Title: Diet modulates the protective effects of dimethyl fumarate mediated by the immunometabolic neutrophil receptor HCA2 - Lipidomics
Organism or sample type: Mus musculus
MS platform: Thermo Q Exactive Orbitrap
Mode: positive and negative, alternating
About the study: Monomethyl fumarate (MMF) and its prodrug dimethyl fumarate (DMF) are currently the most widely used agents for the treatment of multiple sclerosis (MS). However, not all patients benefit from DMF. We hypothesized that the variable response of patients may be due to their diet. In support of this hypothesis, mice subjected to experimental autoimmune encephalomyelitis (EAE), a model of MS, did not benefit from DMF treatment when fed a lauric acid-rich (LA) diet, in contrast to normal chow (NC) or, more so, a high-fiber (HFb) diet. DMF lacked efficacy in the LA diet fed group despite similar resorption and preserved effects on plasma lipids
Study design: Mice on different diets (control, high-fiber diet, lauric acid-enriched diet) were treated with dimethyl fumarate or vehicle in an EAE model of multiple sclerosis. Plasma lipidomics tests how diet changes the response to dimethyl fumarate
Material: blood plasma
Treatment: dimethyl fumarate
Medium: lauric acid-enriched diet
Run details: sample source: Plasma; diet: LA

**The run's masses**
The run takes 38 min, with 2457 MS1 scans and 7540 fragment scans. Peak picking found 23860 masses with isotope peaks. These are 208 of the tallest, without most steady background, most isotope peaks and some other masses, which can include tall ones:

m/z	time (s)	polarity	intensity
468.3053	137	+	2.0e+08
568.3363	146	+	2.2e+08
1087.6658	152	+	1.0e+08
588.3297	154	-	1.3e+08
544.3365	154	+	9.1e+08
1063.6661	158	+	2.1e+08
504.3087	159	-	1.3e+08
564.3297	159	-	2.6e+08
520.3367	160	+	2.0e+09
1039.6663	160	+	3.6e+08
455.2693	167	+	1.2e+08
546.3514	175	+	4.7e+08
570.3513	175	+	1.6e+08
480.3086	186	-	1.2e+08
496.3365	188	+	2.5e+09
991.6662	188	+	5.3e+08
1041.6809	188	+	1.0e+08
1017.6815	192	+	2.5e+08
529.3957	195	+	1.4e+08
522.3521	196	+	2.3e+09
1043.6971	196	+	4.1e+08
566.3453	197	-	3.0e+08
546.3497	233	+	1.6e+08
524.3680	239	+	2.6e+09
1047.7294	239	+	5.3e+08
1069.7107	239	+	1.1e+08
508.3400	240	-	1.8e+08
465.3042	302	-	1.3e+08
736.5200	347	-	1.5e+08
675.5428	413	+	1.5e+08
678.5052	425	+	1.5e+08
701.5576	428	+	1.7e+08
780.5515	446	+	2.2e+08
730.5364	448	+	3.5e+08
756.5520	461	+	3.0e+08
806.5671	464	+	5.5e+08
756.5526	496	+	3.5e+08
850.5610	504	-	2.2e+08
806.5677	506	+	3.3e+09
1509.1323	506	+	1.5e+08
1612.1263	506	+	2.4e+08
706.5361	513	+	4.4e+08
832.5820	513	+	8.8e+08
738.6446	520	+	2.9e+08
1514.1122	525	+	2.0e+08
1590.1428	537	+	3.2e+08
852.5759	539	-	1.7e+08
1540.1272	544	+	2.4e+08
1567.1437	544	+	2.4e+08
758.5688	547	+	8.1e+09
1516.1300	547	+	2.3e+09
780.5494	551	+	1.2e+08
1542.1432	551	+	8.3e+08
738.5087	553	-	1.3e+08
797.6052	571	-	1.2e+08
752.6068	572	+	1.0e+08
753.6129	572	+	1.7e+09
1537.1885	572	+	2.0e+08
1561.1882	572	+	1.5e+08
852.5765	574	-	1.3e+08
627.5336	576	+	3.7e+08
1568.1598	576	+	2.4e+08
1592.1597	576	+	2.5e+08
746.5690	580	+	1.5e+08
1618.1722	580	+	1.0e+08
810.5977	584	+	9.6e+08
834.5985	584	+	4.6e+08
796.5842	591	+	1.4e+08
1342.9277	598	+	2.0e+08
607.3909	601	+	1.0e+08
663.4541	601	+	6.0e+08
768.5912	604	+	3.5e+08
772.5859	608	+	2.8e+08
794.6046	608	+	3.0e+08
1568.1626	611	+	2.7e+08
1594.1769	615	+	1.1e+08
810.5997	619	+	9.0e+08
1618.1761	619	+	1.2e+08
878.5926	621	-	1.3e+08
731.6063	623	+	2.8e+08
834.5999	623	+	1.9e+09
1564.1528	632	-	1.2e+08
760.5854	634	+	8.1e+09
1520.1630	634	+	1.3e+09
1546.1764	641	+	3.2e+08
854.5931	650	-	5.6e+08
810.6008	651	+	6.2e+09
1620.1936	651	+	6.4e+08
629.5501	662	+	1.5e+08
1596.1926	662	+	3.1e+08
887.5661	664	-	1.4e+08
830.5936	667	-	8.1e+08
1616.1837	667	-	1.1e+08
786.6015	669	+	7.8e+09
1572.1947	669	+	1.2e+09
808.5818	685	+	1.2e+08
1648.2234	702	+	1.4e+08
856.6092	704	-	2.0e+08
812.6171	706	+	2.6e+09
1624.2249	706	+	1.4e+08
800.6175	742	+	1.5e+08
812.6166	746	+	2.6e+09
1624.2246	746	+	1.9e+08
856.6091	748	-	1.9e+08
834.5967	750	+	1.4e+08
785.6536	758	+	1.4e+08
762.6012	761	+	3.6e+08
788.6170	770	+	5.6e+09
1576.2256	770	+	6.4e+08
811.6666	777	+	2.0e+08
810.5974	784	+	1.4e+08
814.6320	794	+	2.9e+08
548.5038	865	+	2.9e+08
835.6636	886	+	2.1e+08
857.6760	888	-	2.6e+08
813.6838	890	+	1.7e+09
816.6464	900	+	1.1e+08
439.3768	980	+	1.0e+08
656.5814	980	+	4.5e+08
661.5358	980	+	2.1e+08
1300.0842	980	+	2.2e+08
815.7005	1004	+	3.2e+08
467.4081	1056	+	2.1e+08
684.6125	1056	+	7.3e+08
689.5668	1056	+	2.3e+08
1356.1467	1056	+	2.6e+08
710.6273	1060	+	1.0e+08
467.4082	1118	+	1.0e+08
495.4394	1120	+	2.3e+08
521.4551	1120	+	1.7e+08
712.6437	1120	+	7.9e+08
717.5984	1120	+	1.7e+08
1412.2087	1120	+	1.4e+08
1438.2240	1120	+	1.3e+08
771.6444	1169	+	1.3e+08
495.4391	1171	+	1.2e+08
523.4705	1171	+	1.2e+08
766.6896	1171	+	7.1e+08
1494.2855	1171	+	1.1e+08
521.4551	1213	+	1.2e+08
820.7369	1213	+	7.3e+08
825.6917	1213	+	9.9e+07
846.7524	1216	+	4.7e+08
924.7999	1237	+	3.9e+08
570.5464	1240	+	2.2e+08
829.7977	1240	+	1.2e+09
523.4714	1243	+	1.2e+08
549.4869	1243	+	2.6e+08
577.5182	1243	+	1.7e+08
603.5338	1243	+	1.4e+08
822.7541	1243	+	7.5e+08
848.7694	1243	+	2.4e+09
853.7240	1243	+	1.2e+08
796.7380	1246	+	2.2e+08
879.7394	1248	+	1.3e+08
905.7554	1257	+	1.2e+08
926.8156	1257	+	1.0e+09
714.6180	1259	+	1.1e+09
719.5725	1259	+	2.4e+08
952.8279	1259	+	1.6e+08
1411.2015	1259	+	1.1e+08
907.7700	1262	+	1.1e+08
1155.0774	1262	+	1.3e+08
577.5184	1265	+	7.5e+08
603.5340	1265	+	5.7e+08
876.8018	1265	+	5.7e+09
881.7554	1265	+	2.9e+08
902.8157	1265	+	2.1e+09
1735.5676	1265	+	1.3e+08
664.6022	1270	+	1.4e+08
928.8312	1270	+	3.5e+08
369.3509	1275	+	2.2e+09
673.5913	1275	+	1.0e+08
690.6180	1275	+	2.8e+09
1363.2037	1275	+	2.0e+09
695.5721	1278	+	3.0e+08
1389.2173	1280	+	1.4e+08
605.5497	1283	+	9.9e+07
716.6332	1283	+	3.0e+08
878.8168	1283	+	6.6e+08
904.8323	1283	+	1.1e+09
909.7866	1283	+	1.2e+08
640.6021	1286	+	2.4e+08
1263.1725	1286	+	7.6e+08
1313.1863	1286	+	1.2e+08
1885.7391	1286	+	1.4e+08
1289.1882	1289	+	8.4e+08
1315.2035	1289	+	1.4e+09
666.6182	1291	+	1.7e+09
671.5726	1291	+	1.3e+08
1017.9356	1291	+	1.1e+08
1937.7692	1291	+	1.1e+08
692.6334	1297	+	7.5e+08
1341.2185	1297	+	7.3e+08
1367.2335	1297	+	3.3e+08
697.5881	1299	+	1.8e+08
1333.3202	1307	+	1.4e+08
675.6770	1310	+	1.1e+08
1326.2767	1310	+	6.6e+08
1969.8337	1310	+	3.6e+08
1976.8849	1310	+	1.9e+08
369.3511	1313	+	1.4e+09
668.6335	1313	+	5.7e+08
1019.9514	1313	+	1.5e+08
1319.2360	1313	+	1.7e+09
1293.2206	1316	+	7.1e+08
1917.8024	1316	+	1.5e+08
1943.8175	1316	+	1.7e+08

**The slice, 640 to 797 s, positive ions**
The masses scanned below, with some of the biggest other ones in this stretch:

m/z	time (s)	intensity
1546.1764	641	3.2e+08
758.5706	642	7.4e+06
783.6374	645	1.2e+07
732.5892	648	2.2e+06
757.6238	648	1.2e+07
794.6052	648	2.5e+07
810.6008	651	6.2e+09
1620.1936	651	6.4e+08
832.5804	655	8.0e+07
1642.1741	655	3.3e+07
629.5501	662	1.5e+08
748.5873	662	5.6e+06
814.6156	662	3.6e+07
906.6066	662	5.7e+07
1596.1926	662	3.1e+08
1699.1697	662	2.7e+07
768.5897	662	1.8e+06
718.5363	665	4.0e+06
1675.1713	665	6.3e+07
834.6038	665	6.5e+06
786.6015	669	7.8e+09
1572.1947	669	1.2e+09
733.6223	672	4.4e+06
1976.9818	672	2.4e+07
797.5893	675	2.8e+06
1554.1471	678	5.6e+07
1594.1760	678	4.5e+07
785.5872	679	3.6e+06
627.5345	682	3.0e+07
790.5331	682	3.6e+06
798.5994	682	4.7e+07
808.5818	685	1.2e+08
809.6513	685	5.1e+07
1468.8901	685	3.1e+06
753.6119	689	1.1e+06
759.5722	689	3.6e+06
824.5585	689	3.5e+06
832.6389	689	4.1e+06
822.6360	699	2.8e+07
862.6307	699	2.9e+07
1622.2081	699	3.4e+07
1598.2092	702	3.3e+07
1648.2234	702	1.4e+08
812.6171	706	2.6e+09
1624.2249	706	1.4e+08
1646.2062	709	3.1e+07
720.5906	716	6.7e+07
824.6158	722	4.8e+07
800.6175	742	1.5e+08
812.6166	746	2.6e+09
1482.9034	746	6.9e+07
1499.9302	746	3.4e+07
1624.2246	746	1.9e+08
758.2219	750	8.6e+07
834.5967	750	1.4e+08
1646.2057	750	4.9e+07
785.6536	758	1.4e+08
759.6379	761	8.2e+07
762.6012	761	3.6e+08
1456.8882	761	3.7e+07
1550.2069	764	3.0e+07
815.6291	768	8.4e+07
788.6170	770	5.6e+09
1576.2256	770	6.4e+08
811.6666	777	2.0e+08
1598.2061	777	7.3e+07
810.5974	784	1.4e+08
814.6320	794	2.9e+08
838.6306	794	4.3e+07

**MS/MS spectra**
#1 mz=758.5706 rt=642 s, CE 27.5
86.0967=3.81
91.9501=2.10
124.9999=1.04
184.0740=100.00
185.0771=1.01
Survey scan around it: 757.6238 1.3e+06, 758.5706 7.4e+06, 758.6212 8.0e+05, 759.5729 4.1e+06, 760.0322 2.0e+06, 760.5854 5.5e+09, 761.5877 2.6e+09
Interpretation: Lipid: PC 34:2 (C42H80NO8P, [M+H]+). Sum composition; the individual chains are not resolved.
Fragment ions: 184.0740: C5H15NO4P+

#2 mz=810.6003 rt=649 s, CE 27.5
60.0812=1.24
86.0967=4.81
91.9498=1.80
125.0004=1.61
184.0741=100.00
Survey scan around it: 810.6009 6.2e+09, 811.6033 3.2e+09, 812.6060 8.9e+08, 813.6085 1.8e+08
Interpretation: PC 38:4, C46H84NO8P, [M+H]+; phosphatidylcholine by its class-specific fragments. Sum composition; the individual chains are not resolved.
Fragment ions: 184.0741: C5H15NO4P+ | 86.0967: C5H12N+

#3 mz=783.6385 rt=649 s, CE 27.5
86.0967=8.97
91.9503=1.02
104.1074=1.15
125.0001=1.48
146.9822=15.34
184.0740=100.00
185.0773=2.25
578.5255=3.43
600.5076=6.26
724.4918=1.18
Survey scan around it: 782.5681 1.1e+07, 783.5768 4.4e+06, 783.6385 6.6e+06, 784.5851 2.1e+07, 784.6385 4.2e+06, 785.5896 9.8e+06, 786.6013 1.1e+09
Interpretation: Ion C45H88N2O6P+, likely [M+H]+ of C45H87N2O6P; structure open. Class: Sphingolipids.
Fragment ions: 184.0740: C5H15NO4P+ | 86.0967: C5H12N+

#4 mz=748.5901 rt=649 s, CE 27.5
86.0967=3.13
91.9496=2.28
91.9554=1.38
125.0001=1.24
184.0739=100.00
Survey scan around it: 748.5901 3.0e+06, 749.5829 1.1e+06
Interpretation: Ion C41H83NO8P+, likely [M+H]+ of C41H82NO8P; structure open. Class: Glycerophospholipids.
Fragment ions: 184.0739: C5H15NO4P+

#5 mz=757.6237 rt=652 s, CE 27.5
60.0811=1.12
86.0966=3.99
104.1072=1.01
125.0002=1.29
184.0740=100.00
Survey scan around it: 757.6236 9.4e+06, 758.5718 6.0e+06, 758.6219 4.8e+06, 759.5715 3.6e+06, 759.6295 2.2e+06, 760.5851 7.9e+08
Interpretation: Lipid: SM 38:2;O2 (C43H85N2O6P, [M+H]+).
Fragment ions: 184.0740: C5H15NO4P+

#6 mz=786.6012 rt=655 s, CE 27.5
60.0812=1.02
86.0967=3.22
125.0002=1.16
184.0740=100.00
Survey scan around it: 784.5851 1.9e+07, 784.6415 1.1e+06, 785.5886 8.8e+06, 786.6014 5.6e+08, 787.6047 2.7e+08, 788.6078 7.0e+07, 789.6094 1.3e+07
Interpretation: The ion is C44H85NO8P+. Class: Glycerophospholipids.
Fragment ions: 184.0740: C5H15NO4P+

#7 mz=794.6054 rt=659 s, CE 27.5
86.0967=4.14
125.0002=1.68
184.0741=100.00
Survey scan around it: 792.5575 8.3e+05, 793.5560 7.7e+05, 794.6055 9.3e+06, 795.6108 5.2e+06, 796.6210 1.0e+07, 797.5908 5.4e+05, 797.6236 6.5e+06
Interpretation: Ion C46H85NO7P+, likely [M+H]+ of C46H84NO7P; structure open. Class: Glycerophospholipids.
Fragment ions: 184.0741: C5H15NO4P+ | 86.0967: C5H12N+

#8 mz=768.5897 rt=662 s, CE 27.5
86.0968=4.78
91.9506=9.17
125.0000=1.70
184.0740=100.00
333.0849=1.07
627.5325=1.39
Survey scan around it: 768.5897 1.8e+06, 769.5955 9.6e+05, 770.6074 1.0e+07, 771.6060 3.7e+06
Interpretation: [M+H]+ of PC O-36:4, C44H82NO7P (rule-based lipid annotation). Only the total of carbons and double bonds is known.
Fragment ions: 184.0740: C5H15NO4P+ | 86.0968: C5H12N+

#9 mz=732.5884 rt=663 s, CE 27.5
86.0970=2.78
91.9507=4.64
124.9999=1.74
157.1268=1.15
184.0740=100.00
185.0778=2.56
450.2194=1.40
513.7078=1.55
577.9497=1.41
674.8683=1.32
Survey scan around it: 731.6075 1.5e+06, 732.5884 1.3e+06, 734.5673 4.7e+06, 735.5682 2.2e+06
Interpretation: ether phosphatidylcholine; PC O-33:1; C41H82NO7P; [M+H]+.
Fragment ions: 184.0740: C5H15NO4P+

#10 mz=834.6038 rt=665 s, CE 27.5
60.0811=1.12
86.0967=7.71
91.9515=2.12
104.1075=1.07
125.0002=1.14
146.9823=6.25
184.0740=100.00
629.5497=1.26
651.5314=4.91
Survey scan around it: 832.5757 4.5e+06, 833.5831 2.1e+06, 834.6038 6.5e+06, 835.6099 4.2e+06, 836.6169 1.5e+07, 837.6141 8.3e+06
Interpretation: Lipid PC 40:6 (C48H84NO8P, [M+H]+); chains and positions are not fixed.
Fragment ions: 184.0740: C5H15NO4P+ | 86.0967: C5H12N+

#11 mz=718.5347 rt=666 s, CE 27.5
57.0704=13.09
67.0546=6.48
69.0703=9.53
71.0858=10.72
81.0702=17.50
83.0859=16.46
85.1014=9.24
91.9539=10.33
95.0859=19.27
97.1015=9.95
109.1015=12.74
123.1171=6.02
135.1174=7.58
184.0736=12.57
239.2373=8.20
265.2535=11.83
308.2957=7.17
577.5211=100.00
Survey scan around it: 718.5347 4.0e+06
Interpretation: The ion is C39H77NO8P+. Class: Glycerophospholipids.
Fragment ions: 577.5211: C37H69O4+ | 308.2957: C20H38NO+ | 265.2535: C18H33O+ | 239.2373: C16H31O+ | 184.0736: C5H15NO4P+ | 135.1174: C10H15+ | 123.1171: C9H15+ | 109.1015: C8H13+ | 97.1015: C7H13+ | 95.0859: C7H11+ | 85.1014: C6H13+ | 83.0859: C6H11+ | 81.0702: C6H9+ | 71.0858: C5H11+ | 69.0703: C5H9+ | 67.0546: C5H7+ | 57.0704: C4H9+

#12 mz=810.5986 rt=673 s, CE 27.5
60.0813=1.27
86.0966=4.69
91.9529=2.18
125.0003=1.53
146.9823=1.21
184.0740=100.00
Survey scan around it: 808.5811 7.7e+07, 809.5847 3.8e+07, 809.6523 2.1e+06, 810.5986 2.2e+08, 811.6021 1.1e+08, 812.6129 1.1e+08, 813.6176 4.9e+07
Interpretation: Fragments are those of a phosphatidylcholine. Mass fits PC 38:4, C46H84NO8P, as [M+H]+.
Fragment ions: 184.0740: C5H15NO4P+ | 86.0966: C5H12N+

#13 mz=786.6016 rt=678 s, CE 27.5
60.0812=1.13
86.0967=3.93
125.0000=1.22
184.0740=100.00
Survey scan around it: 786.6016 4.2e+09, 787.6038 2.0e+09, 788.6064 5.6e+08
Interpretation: The ion is C44H85NO8P+. Class: Glycerophospholipids.
Fragment ions: 184.0740: C5H15NO4P+

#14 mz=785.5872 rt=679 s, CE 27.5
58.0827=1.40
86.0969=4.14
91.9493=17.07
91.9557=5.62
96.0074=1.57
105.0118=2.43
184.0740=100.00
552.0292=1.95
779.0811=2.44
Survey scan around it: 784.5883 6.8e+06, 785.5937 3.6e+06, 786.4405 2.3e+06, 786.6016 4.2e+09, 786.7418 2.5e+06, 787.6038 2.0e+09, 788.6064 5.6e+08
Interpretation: Tentative composition C43H82N2O8P+. This ion alone may not settle the call.
Fragment ions: 184.0740: C5H15NO4P+ | 86.0969: C5H12N+

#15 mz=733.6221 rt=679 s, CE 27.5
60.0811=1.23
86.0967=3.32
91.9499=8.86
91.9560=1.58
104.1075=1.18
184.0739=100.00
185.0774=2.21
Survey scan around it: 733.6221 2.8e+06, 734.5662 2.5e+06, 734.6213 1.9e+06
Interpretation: Lipid: SM 36:0;O2 (C41H85N2O6P, [M+H]+).
Fragment ions: 184.0739: C5H15NO4P+

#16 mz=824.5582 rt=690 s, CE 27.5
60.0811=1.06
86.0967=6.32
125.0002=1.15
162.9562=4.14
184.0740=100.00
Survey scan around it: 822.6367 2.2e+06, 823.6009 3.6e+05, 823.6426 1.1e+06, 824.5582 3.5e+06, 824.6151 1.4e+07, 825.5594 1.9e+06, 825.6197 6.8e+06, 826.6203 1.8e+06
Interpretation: Likely the lipid PC 36:2 (C44H84NO8P, [M+K]+). This ion alone may not settle the call. The spectrum may be mixed.
Fragment ions: 162.9562: C2H5KO4P+ | 86.0967: C5H12N+

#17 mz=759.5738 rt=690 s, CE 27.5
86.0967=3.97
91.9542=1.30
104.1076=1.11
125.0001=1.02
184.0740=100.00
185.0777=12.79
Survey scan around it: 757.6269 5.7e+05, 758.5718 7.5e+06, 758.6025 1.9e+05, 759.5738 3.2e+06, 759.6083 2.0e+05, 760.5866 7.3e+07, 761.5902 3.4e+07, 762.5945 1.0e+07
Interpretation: Lipid PC 34:2 (C42H80NO8P, [M+H]+); chains and positions are not fixed. The selected precursor is its M+1 isotope peak.

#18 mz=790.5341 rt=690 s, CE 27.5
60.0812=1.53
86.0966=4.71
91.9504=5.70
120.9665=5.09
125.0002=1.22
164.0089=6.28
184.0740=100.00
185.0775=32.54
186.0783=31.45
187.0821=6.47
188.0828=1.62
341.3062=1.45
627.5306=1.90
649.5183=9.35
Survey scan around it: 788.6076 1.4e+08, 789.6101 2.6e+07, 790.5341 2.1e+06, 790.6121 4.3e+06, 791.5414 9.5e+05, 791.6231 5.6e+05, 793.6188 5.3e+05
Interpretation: Tentative composition C43H78NNaO8P+. The spectrum may be mixed.
Fragment ions: 649.5183: C41H70NaO4+ | 164.0089: C2H8NNaO4P+ | 86.0966: C5H12N+

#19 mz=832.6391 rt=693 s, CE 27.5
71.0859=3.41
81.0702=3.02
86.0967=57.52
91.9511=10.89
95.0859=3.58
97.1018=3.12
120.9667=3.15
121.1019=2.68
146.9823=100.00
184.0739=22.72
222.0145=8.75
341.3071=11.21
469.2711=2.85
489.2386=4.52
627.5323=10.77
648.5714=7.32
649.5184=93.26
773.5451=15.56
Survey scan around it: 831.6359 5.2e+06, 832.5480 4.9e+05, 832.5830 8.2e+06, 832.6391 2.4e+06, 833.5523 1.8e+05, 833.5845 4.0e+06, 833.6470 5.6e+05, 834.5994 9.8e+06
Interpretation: Lipid SM 42:4;O2 (C47H89N2O6P, [M+Na]+); chains and positions are not fixed. The selected precursor is its M+1 isotope peak. The spectrum may be mixed.

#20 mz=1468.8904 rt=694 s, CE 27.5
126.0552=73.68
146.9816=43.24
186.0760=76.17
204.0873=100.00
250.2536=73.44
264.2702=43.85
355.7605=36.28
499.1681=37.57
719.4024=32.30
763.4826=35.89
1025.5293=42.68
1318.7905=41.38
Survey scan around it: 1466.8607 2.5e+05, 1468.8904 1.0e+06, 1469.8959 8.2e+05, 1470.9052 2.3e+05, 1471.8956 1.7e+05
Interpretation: Tentative composition C72H130N3O27+.
Fragment ions: 264.2702: C18H34N+ | 250.2536: C17H32N+ | 204.0873: C8H14NO5+ | 186.0760: C8H12NO4+ | 126.0552: C6H8NO2+

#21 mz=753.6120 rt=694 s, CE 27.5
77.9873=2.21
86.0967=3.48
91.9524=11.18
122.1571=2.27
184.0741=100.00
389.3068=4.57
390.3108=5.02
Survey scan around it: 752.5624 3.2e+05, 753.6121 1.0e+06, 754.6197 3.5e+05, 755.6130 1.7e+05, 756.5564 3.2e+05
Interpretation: Tentative formulas, best first: C40H86N2O8P+ 0.11.

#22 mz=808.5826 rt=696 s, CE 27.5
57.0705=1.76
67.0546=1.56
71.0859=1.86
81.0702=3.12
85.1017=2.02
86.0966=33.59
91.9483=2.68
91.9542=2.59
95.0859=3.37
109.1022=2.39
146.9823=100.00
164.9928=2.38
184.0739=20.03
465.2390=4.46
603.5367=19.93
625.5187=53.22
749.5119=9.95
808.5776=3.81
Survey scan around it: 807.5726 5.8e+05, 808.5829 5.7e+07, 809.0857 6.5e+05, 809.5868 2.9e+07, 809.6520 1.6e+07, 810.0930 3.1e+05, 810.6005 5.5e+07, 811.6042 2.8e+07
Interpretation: Comes out with scan 16, and together they fit one molecule, C44H84NO8P, as [M+K]+ there and [M+Na]+ here. So this ion is probably C44H84NNaO8P+.
Fragment ions: 808.5776: C44H84NNaO8P+ (precursor) | 749.5119: C41H75NaO8P+ (loss of C3H9N) | 465.2390: C23H39NaO6P+ | 146.9823: C2H5NaO4P+ | 86.0966: C5H12N+

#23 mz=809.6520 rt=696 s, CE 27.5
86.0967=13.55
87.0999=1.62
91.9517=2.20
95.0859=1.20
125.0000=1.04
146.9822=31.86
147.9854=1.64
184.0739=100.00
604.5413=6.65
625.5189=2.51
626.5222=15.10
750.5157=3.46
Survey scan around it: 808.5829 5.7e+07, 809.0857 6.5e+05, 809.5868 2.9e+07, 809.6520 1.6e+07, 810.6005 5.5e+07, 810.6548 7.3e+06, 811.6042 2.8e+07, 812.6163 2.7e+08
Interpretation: Lipid SM 42:4;O2 (C47H89N2O6P, [M+H]+); chains and positions are not fixed. This ion alone may not settle the call.
Fragment ions: 184.0739: C5H15NO4P+ | 86.0967: C5H12N+

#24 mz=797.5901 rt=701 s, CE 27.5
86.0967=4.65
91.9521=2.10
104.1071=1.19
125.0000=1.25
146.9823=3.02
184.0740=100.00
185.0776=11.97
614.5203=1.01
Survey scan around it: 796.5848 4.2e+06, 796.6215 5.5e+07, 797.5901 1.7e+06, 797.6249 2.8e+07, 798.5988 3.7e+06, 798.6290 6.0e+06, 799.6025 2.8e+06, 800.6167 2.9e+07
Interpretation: Tentative composition C45H83NO8P+. The spectrum may be mixed.

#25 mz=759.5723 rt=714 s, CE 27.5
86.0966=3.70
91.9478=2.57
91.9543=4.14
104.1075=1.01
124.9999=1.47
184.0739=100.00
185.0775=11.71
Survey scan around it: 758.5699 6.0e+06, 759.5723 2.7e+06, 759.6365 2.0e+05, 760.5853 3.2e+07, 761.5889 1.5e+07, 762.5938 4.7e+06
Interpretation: Likely the lipid PC 34:2 (C42H80NO8P, [M+H]+). The selected precursor is its M+1 isotope peak.

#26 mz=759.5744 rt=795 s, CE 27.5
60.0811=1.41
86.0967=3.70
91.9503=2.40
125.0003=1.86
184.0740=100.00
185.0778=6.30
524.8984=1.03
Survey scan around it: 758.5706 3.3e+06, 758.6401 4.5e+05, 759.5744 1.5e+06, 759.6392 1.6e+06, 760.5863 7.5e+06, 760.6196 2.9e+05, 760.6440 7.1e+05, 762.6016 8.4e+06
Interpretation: Likely the lipid PC 34:2 (C42H80NO8P, [M+H]+). The selected precursor is its M+1 isotope peak. The spectrum may be mixed.

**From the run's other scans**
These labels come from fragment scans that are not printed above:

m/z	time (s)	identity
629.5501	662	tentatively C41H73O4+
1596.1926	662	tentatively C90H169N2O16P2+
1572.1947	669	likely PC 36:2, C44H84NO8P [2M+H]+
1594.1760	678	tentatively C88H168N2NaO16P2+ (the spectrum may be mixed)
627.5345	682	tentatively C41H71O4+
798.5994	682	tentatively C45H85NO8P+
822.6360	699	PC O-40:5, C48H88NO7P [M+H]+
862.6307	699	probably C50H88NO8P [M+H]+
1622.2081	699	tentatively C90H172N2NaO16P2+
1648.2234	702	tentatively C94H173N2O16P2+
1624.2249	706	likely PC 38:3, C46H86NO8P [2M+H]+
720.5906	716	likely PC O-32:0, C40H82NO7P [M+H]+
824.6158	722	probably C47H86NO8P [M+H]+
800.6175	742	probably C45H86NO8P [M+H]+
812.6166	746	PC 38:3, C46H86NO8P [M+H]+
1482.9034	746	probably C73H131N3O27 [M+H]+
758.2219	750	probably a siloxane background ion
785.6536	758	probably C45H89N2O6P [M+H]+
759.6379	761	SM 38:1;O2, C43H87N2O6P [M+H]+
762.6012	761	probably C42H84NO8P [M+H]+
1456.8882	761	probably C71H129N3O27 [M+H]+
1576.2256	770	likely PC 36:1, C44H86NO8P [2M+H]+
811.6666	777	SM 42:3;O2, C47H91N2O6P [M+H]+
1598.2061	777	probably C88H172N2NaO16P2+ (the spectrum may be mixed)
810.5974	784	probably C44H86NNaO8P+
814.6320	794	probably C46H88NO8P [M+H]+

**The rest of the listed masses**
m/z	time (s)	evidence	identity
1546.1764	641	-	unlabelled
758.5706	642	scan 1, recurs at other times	PC 34:2, C42H80NO8P [M+H]+ (perhaps background, or a peak's tail)
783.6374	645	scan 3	probably C45H87N2O6P [M+H]+
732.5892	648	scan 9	PC O-33:1, C41H82NO7P [M+H]+
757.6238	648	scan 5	SM 38:2;O2, C43H85N2O6P [M+H]+
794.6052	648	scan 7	probably C46H84NO7P [M+H]+
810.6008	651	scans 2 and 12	PC 38:4, C46H84NO8P [M+H]+
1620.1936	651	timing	probably [2M+H]+ of the molecule that gives 810.6008 (PC 38:4)
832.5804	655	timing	probably [M+Na]+ of the molecule that gives 810.6008 (PC 38:4)
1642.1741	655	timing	probably [2M+Na]+ of the molecule that gives 810.6008 (PC 38:4)
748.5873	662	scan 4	probably C41H82NO8P [M+H]+
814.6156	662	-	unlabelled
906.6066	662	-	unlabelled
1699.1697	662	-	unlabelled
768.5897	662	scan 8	PC O-36:4, C44H82NO7P [M+H]+
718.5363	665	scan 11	C39H77NO8P+
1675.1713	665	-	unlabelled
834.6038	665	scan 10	PC 40:6, C48H84NO8P [M+H]+
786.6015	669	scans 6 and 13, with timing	probably [M+H]+ of the molecule that gives 1572.1947 (likely PC 36:2)
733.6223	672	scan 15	SM 36:0;O2, C41H85N2O6P [M+H]+
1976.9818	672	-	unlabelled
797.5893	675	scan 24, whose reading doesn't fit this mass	unlabelled
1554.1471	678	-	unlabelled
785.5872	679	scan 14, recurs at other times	tentatively C43H82N2O8P+ (perhaps background, or a peak's tail)
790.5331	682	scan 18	tentatively C43H78NNaO8P+ (the spectrum may be mixed)
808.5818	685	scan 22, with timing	probably [M+Na]+ of the molecule that gives 824.5585 (likely PC 36:2)
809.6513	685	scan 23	likely SM 42:4;O2, C47H89N2O6P [M+H]+
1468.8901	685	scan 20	tentatively C72H130N3O27+
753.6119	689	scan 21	unlabelled
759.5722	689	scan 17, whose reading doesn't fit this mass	unlabelled
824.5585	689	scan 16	likely PC 36:2, C44H84NO8P [M+K]+ (the spectrum may be mixed)
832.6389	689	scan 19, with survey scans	probably an isotope peak of 831.6360
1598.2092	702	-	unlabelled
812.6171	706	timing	probably [M+H]+ of the molecule that gives 1624.2249 (likely PC 38:3)
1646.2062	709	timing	probably [2M+Na]+ of the molecule that gives 1624.2249 (likely PC 38:3)
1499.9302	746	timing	probably [M+NH4]+ of the molecule that gives 1482.9034 (C73H131N3O27)
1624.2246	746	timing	probably [2M+H]+ of the molecule that gives 812.6166 (PC 38:3)
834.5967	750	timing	probably [M+Na]+ of the molecule that gives 812.6166 (PC 38:3)
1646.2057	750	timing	probably [2M+Na]+ of the molecule that gives 812.6166 (PC 38:3)
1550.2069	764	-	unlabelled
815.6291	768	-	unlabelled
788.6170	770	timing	probably [M+H]+ of the molecule that gives 1576.2256 (likely PC 36:1)
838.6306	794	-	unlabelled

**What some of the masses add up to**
- At 651 s, 4 masses probably come from one molecule, PC 38:4 (C46H84NO8P): 810.6008 [M+H]+, 832.5804 [M+Na]+, 1620.1936 [2M+H]+ and 1642.1741 [2M+Na]+.
- At 669 s, 2 masses probably come from one molecule, likely PC 36:2 (C44H84NO8P): 1572.1947 [2M+H]+ and 786.6015 [M+H]+.
- At 689 s, 2 masses probably come from one molecule, likely PC 36:2 (C44H84NO8P): 824.5585 [M+K]+ and 808.5818 [M+Na]+.
- At 706 s, 3 masses probably come from one molecule, likely PC 38:3 (C46H86NO8P): 1624.2249 [2M+H]+, 812.6171 [M+H]+ and 1646.2062 [2M+Na]+.
- At 746 s, 4 masses probably come from one molecule, PC 38:3 (C46H86NO8P): 812.6166 [M+H]+, 834.5967 [M+Na]+, 1624.2246 [2M+H]+ and 1646.2057 [2M+Na]+.
- At 746 s, 2 masses probably come from one molecule, C73H131N3O27: 1482.9034 [M+H]+ and 1499.9302 [M+NH4]+.
- At 770 s, 2 masses probably come from one molecule, likely PC 36:1 (C44H86NO8P): 1576.2256 [2M+H]+ and 788.6170 [M+H]+.